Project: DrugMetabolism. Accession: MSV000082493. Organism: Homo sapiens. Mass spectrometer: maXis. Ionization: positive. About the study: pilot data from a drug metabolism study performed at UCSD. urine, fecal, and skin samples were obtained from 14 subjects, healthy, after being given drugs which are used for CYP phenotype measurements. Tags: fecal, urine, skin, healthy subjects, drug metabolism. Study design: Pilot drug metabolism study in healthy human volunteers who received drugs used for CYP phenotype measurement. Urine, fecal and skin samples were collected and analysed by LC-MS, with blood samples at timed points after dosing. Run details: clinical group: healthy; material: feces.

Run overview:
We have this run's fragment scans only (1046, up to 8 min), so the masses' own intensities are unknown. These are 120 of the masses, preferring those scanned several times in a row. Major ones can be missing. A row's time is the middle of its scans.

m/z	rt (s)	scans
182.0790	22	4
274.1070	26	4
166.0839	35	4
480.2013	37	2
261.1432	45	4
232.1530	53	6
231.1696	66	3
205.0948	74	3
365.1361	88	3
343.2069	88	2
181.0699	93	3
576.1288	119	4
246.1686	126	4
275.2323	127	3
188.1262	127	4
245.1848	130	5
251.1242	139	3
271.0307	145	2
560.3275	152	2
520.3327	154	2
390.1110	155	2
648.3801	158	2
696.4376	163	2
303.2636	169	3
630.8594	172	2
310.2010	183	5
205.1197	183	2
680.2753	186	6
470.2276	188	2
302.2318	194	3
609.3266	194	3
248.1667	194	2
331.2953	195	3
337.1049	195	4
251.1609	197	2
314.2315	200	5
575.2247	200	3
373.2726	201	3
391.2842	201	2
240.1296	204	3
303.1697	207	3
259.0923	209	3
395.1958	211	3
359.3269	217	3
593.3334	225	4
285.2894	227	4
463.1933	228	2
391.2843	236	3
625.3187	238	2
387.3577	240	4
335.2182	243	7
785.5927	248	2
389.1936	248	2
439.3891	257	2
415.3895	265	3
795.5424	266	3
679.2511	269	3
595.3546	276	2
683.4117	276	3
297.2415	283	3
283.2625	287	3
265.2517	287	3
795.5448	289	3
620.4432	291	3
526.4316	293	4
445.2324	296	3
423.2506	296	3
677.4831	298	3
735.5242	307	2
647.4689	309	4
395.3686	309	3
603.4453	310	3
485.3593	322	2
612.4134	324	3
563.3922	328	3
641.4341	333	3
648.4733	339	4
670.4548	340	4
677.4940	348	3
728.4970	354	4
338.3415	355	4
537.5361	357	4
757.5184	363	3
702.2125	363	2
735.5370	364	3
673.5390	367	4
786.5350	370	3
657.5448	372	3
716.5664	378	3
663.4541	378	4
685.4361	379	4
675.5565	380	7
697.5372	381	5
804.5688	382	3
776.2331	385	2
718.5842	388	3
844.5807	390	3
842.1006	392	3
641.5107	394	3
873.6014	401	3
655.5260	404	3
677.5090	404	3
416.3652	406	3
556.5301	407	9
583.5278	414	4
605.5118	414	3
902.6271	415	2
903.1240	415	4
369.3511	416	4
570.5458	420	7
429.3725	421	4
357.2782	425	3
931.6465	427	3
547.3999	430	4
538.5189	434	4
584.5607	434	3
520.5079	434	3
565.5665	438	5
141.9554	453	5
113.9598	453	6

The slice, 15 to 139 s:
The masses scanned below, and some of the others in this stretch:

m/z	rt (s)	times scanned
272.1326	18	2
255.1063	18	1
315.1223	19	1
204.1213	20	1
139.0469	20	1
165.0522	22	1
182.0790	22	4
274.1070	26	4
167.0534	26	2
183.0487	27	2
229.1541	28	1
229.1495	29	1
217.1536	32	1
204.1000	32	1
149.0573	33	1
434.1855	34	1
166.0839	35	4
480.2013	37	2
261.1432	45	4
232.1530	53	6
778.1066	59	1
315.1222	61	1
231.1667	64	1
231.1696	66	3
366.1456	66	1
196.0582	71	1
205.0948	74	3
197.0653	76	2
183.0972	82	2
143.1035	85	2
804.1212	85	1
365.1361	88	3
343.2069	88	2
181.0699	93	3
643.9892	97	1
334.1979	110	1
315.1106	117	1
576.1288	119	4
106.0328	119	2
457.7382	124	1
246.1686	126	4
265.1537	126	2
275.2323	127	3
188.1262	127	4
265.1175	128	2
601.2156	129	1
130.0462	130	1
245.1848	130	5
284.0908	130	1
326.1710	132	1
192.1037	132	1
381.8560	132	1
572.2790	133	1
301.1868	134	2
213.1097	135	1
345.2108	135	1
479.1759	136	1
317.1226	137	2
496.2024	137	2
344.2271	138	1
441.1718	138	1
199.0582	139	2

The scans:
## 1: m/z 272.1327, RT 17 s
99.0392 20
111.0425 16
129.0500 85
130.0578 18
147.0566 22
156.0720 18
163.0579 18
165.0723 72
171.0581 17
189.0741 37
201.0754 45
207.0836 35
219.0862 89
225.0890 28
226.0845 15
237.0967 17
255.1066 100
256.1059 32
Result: Neutral losses: NH3 to 255.1066, H2O + NH3 to 237.0967.

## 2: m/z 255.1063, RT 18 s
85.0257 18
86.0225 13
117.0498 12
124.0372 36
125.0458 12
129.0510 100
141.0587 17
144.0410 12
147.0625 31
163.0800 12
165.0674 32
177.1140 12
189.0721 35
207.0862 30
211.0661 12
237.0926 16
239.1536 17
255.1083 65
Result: Low-mass fragments fit 86.0225 C3H4NO2+.

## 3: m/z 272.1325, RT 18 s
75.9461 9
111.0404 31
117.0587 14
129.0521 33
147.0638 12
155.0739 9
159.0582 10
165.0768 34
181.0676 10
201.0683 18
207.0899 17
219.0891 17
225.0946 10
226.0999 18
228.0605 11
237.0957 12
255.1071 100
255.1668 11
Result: Neutral losses: NH3 to 255.1071, H2O + NH3 to 237.0957.

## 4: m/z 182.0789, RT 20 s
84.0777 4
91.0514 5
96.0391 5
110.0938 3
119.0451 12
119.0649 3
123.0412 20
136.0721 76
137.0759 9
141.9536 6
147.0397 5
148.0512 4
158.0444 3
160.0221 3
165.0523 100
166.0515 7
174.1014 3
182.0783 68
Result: Neutral losses: NH3 to 165.0523, CH2O2 to 136.0721. Ion formula probably C9H12NO3+. A better scan would help confirm this.

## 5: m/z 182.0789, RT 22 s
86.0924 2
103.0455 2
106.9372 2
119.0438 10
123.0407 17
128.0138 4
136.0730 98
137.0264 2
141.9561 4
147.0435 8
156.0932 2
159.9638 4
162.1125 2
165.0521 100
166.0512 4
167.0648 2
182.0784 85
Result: Neutral losses: NH3 to 165.0521, CH2O2 to 136.0730. Ion formula probably C9H12NO3+. A better scan would help confirm this.

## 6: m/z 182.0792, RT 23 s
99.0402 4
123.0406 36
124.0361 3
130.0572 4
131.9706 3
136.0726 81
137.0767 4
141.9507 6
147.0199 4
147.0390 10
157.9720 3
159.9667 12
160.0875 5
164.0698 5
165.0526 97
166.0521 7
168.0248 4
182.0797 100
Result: Neutral losses: NH3 to 165.0526, CH2O2 to 136.0726. The ion is C9H12NO3+. A better scan would help confirm this.

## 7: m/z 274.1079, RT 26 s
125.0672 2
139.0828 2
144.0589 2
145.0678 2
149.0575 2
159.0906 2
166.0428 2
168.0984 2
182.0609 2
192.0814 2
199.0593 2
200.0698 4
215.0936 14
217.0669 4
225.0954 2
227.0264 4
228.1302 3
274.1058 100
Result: Ion formula probably C15H16NO4+.

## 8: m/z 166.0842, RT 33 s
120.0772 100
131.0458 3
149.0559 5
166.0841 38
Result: Neutral losses: CH2O2 to 120.0772. Ion formula probably C9H12NO2+. A better scan would help confirm this.

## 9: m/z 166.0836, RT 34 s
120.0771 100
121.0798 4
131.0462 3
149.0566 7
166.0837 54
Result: Neutral losses: CH2O2 to 120.0771. Ion formula probably C7H13NNaO2+. Another ion of the same compound would help confirm this.

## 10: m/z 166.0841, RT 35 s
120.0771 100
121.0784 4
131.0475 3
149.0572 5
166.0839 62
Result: Neutral losses: CH2O2 to 120.0771. Ranked ion formulas (unconfirmed): C7H13NNaO2+, score 0.19.

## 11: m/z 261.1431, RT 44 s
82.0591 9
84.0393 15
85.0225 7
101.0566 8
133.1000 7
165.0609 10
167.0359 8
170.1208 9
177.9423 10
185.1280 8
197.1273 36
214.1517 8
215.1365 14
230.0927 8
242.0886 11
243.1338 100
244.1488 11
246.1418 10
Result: Neutral losses: CH2O2 to 215.1365, CH2O2 + H2O to 197.1273. [M+H]+ of C11H20N2O5; a weak lead is gamma-Glutamylleucine, CC(C)CC(NC(=O)CCC(N)C(=O)O)C(=O)O or something close to it. A better scan would help confirm this.
Structure candidates for C11H20N2O5 [M+H]+, most likely first: gamma-Glutamylleucine, CC(C)CC(NC(=O)CCC(N)C(=O)O)C(=O)O (0.28); none of these (0.72)

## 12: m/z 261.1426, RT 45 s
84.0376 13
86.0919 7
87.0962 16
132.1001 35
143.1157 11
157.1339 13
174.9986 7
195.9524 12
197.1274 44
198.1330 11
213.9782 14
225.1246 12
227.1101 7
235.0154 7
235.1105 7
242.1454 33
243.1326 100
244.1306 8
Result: Neutral losses: H2O to 243.1326, CH2O2 + H2O to 197.1274, C5H7NO3 to 132.1001. Ion formula probably C11H21N2O5+.
Structure candidates for C11H20N2O5 [M+H]+, most likely first: gamma-Glutamylleucine, CC(C)CC(NC(=O)CCC(N)C(=O)O)C(=O)O (0.23); none of these (0.77)

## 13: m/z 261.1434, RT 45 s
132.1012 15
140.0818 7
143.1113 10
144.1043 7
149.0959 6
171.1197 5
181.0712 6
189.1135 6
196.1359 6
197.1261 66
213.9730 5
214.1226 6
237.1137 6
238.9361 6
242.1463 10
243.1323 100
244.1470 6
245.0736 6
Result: Neutral losses: H2O to 243.1323, CH2O2 + H2O to 197.1261, C5H7NO3 to 132.1012. Assigned ions: 243.1323 C11H19N2O4+, 197.1261 C10H17N2O2+, 132.1012 C6H14NO2+. Likely formula C11H20N2O5 ([M+H]+, ion C11H21N2O5+).

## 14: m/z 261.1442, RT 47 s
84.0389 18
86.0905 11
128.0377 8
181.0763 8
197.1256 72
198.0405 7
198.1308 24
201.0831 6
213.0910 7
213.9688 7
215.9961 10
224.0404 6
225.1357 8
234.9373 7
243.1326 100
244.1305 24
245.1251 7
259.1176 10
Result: Neutral losses: H2O to 243.1326, CH2O2 + H2O to 197.1256. Peaks explained: 243.1326 C11H19N2O4+, 197.1256 C10H17N2O2+. [M+H]+ of C11H20N2O5; probably gamma-Glutamylleucine, CC(C)CC(NC(=O)CCC(N)C(=O)O)C(=O)O or a near isomer. Likely class: Carboxylic acids and derivatives.
Structure candidates for C11H20N2O5 [M+H]+, most likely first: gamma-Glutamylleucine, CC(C)CC(NC(=O)CCC(N)C(=O)O)C(=O)O (0.45); none of these (0.55)

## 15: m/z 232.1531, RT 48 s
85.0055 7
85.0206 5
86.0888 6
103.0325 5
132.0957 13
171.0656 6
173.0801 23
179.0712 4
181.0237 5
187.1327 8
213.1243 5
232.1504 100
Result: Neutral losses: CH3NO to 187.1327, C3H9N to 173.0801.

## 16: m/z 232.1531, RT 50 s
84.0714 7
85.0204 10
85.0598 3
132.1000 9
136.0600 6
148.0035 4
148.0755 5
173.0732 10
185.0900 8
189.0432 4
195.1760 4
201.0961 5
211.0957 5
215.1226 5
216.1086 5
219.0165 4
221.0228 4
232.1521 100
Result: Ion formula probably C11H22NO4+. A better scan would help confirm this.

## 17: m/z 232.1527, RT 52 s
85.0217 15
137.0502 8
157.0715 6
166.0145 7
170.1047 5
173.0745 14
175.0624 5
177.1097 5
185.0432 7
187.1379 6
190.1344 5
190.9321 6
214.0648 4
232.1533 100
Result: The ion is C11H22NO4+. A better scan would help confirm this.

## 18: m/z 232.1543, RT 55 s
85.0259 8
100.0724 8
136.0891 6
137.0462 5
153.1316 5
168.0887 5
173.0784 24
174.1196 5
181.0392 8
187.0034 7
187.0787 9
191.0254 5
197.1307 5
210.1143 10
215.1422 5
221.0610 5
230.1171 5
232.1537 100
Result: The ion is C11H22NO4+. A better scan would help confirm this.

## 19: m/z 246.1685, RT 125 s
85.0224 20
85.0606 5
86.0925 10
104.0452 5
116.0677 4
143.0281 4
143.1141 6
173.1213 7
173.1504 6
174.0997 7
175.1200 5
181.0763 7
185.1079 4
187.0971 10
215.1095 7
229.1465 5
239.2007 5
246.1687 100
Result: The ion is C12H24NO4+. A better scan would help confirm this.

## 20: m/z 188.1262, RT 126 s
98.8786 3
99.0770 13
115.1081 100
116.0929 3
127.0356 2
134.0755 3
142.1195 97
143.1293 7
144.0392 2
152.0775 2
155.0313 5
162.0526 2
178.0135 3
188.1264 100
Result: Neutral losses: CH2O2 to 142.1195. Ion formula probably C9H18NO3+. A better scan would help confirm this.

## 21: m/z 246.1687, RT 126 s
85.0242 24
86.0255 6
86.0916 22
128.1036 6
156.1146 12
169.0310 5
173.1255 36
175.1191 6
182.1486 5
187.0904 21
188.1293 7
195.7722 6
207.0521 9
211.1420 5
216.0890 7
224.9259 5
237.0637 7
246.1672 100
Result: The ion is C12H24NO4+. A better scan would help confirm this.

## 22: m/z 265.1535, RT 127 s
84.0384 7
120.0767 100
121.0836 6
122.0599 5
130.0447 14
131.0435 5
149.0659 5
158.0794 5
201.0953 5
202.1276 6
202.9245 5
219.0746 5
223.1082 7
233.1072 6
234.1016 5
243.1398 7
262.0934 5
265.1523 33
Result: Fragments: 223.1082 C11H15N2O3+, 158.0794 C7H12NO3+, 131.0435 C4H7N2O3+, 122.0599 C7H8NO+. Likely formula C14H20N2O3 ([M+H]+, ion C14H21N2O3+).
Structure candidates for C14H20N2O3 [M+H]+, most likely first: Phenylalanylvaline, CC(C)C(NC(=O)C(N)Cc1ccccc1)C(=O)O (0.14); none of these (0.86)

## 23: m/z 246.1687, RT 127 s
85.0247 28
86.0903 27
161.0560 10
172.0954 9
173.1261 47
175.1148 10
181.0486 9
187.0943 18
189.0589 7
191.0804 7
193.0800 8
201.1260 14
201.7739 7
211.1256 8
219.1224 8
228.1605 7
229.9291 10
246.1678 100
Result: Neutral losses: C3H9N to 187.0943. Ion formula probably C12H24NO4+. A better scan would help confirm this.

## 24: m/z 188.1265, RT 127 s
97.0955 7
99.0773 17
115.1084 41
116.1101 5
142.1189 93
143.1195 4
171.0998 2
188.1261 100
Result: Ion formula probably C9H18NO3+. A better scan would help confirm this.

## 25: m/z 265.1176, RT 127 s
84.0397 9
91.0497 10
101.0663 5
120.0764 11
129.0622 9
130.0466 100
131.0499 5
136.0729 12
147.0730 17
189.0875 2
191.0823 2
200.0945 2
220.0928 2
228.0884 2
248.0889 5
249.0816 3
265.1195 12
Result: Neutral losses: C5H7NO3 to 136.0729. The ion is C13H17N2O4+. A better scan would help confirm this. Some main peaks are unassigned, so the spectrum may be mixed.

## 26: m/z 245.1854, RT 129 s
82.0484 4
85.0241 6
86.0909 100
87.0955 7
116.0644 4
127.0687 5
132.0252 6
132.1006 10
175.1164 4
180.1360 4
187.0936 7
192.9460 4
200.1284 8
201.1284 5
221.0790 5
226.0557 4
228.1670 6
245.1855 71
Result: Ion formula probably C12H25N2O3+. Some main peaks are unassigned, so the spectrum may be mixed.

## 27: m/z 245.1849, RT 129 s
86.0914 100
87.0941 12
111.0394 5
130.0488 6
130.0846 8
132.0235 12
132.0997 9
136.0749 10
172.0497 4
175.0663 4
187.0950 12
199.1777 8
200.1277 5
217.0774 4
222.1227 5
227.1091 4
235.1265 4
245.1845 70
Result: Likely formula C12H24N2O3 ([M+H]+, ion C12H25N2O3+). Some main peaks are unassigned, so the spectrum may be mixed.

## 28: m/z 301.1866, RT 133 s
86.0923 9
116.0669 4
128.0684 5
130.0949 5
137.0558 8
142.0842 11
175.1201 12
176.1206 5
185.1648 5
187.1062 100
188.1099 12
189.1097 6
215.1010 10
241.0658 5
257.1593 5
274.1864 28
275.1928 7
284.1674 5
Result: Ranked ion formulas (unconfirmed): C13H25N4O4+, score 0.12.

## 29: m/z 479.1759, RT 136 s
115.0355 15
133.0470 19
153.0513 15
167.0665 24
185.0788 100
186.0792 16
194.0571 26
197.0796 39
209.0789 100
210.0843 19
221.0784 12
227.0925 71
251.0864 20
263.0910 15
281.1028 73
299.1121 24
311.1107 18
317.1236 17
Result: Neutral losses: C6H10O5 to 317.1236, C6H12O6 to 299.1121. Fragments: 299.1121 C14H19O7+, 281.1028 C14H17O6+, 227.0925 C11H15O5+, 209.0789 C11H13O4+, 197.0796 C10H13O4+, 185.0788 C9H13O4+. [M+H]+ of C20H30O13; probably Kelampayoside A, COc1cc(OC2OC(COC3OCC(O)(CO)C3O)C(O)C(O)C2O)cc(OC)c1OC or a near isomer. Likely class: Organooxygen compounds.
Structure candidates for C20H30O13 [M+H]+, most likely first: Kelampayoside A, COc1cc(OC2OC(COC3OCC(O)(CO)C3O)C(O)C(O)C2O)cc(OC)c1OC (0.24); COc1cc(OC2OC(COC3OCC(O)C(O)C3O)C(O)C(O)C2O)cc(OC)c1OC (0.03); none of these (0.73)

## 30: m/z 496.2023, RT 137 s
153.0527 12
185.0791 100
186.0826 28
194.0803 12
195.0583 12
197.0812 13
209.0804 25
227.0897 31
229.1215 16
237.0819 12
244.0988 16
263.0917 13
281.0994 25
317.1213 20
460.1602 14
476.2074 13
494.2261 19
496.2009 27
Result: Appears at about the same time as scan 29, and the two masses fit one molecule, C20H30O13, as [M+H]+ there and [M+NH4]+ here. The ion is then C20H34NO13+.
Structure candidates for C20H30O13 [M+NH4]+, most likely first: COc1cc(OC2OC(COC3OCC(O)C(O)C3O)C(O)C(O)C2O)cc(OC)c1OC (0.14); Kelampayoside A, COc1cc(OC2OC(COC3OCC(O)(CO)C3O)C(O)C(O)C2O)cc(OC)c1OC (0.11); none of these (0.75)

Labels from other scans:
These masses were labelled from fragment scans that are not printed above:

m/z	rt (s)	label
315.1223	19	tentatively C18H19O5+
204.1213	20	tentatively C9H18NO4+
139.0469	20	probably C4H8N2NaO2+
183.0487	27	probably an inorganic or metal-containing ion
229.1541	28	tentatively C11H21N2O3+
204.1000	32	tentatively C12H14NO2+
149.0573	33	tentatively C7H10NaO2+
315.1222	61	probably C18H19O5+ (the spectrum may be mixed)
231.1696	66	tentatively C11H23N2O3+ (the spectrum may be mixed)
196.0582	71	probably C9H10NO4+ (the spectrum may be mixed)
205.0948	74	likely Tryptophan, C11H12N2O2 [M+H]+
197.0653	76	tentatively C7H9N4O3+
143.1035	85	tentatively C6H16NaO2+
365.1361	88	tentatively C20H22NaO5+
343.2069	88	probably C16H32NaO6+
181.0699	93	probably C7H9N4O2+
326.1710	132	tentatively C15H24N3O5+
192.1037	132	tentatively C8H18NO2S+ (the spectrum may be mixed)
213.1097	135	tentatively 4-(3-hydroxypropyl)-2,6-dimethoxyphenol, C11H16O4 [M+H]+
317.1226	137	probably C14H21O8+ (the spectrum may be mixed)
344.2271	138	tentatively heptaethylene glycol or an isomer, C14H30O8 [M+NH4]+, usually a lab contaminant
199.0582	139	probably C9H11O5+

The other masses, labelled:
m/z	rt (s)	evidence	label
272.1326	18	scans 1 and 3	not assigned
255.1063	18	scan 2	not assigned
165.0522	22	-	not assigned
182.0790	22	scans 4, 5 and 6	tentatively C9H12NO3+
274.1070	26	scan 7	tentatively C15H16NO4+
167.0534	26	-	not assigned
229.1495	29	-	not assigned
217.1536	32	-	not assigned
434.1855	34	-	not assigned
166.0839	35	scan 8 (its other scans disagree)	tentatively C9H12NO2+
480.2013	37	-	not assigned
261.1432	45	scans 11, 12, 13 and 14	likely gamma-Glutamylleucine or an isomer, C11H20N2O5 [M+H]+
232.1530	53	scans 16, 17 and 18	tentatively C11H22NO4+
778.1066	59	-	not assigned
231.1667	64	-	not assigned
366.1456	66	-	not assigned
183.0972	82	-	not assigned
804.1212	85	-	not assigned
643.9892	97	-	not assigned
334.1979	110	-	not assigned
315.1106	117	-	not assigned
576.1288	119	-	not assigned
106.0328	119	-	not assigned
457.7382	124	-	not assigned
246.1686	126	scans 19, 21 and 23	probably C12H24NO4+
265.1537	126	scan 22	probably C14H20N2O3 [M+H]+
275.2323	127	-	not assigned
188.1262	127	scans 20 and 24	tentatively C9H18NO3+
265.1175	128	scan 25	probably C13H17N2O4+ (the spectrum may be mixed)
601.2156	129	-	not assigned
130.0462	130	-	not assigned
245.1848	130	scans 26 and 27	probably C12H24N2O3 [M+H]+ (the spectrum may be mixed)
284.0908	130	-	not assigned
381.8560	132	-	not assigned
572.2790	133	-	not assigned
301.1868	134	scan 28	not assigned
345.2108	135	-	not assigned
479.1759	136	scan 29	likely Kelampayoside A or an isomer, C20H30O13 [M+H]+
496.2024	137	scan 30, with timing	probably [M+NH4]+ of the molecule that gives 479.1759 (likely Kelampayoside A or an isomer)
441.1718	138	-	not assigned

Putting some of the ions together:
- At 136 s, 2 masses probably come from one molecule, likely Kelampayoside A or an isomer (C20H30O13): 479.1759 [M+H]+ and 496.2024 [M+NH4]+.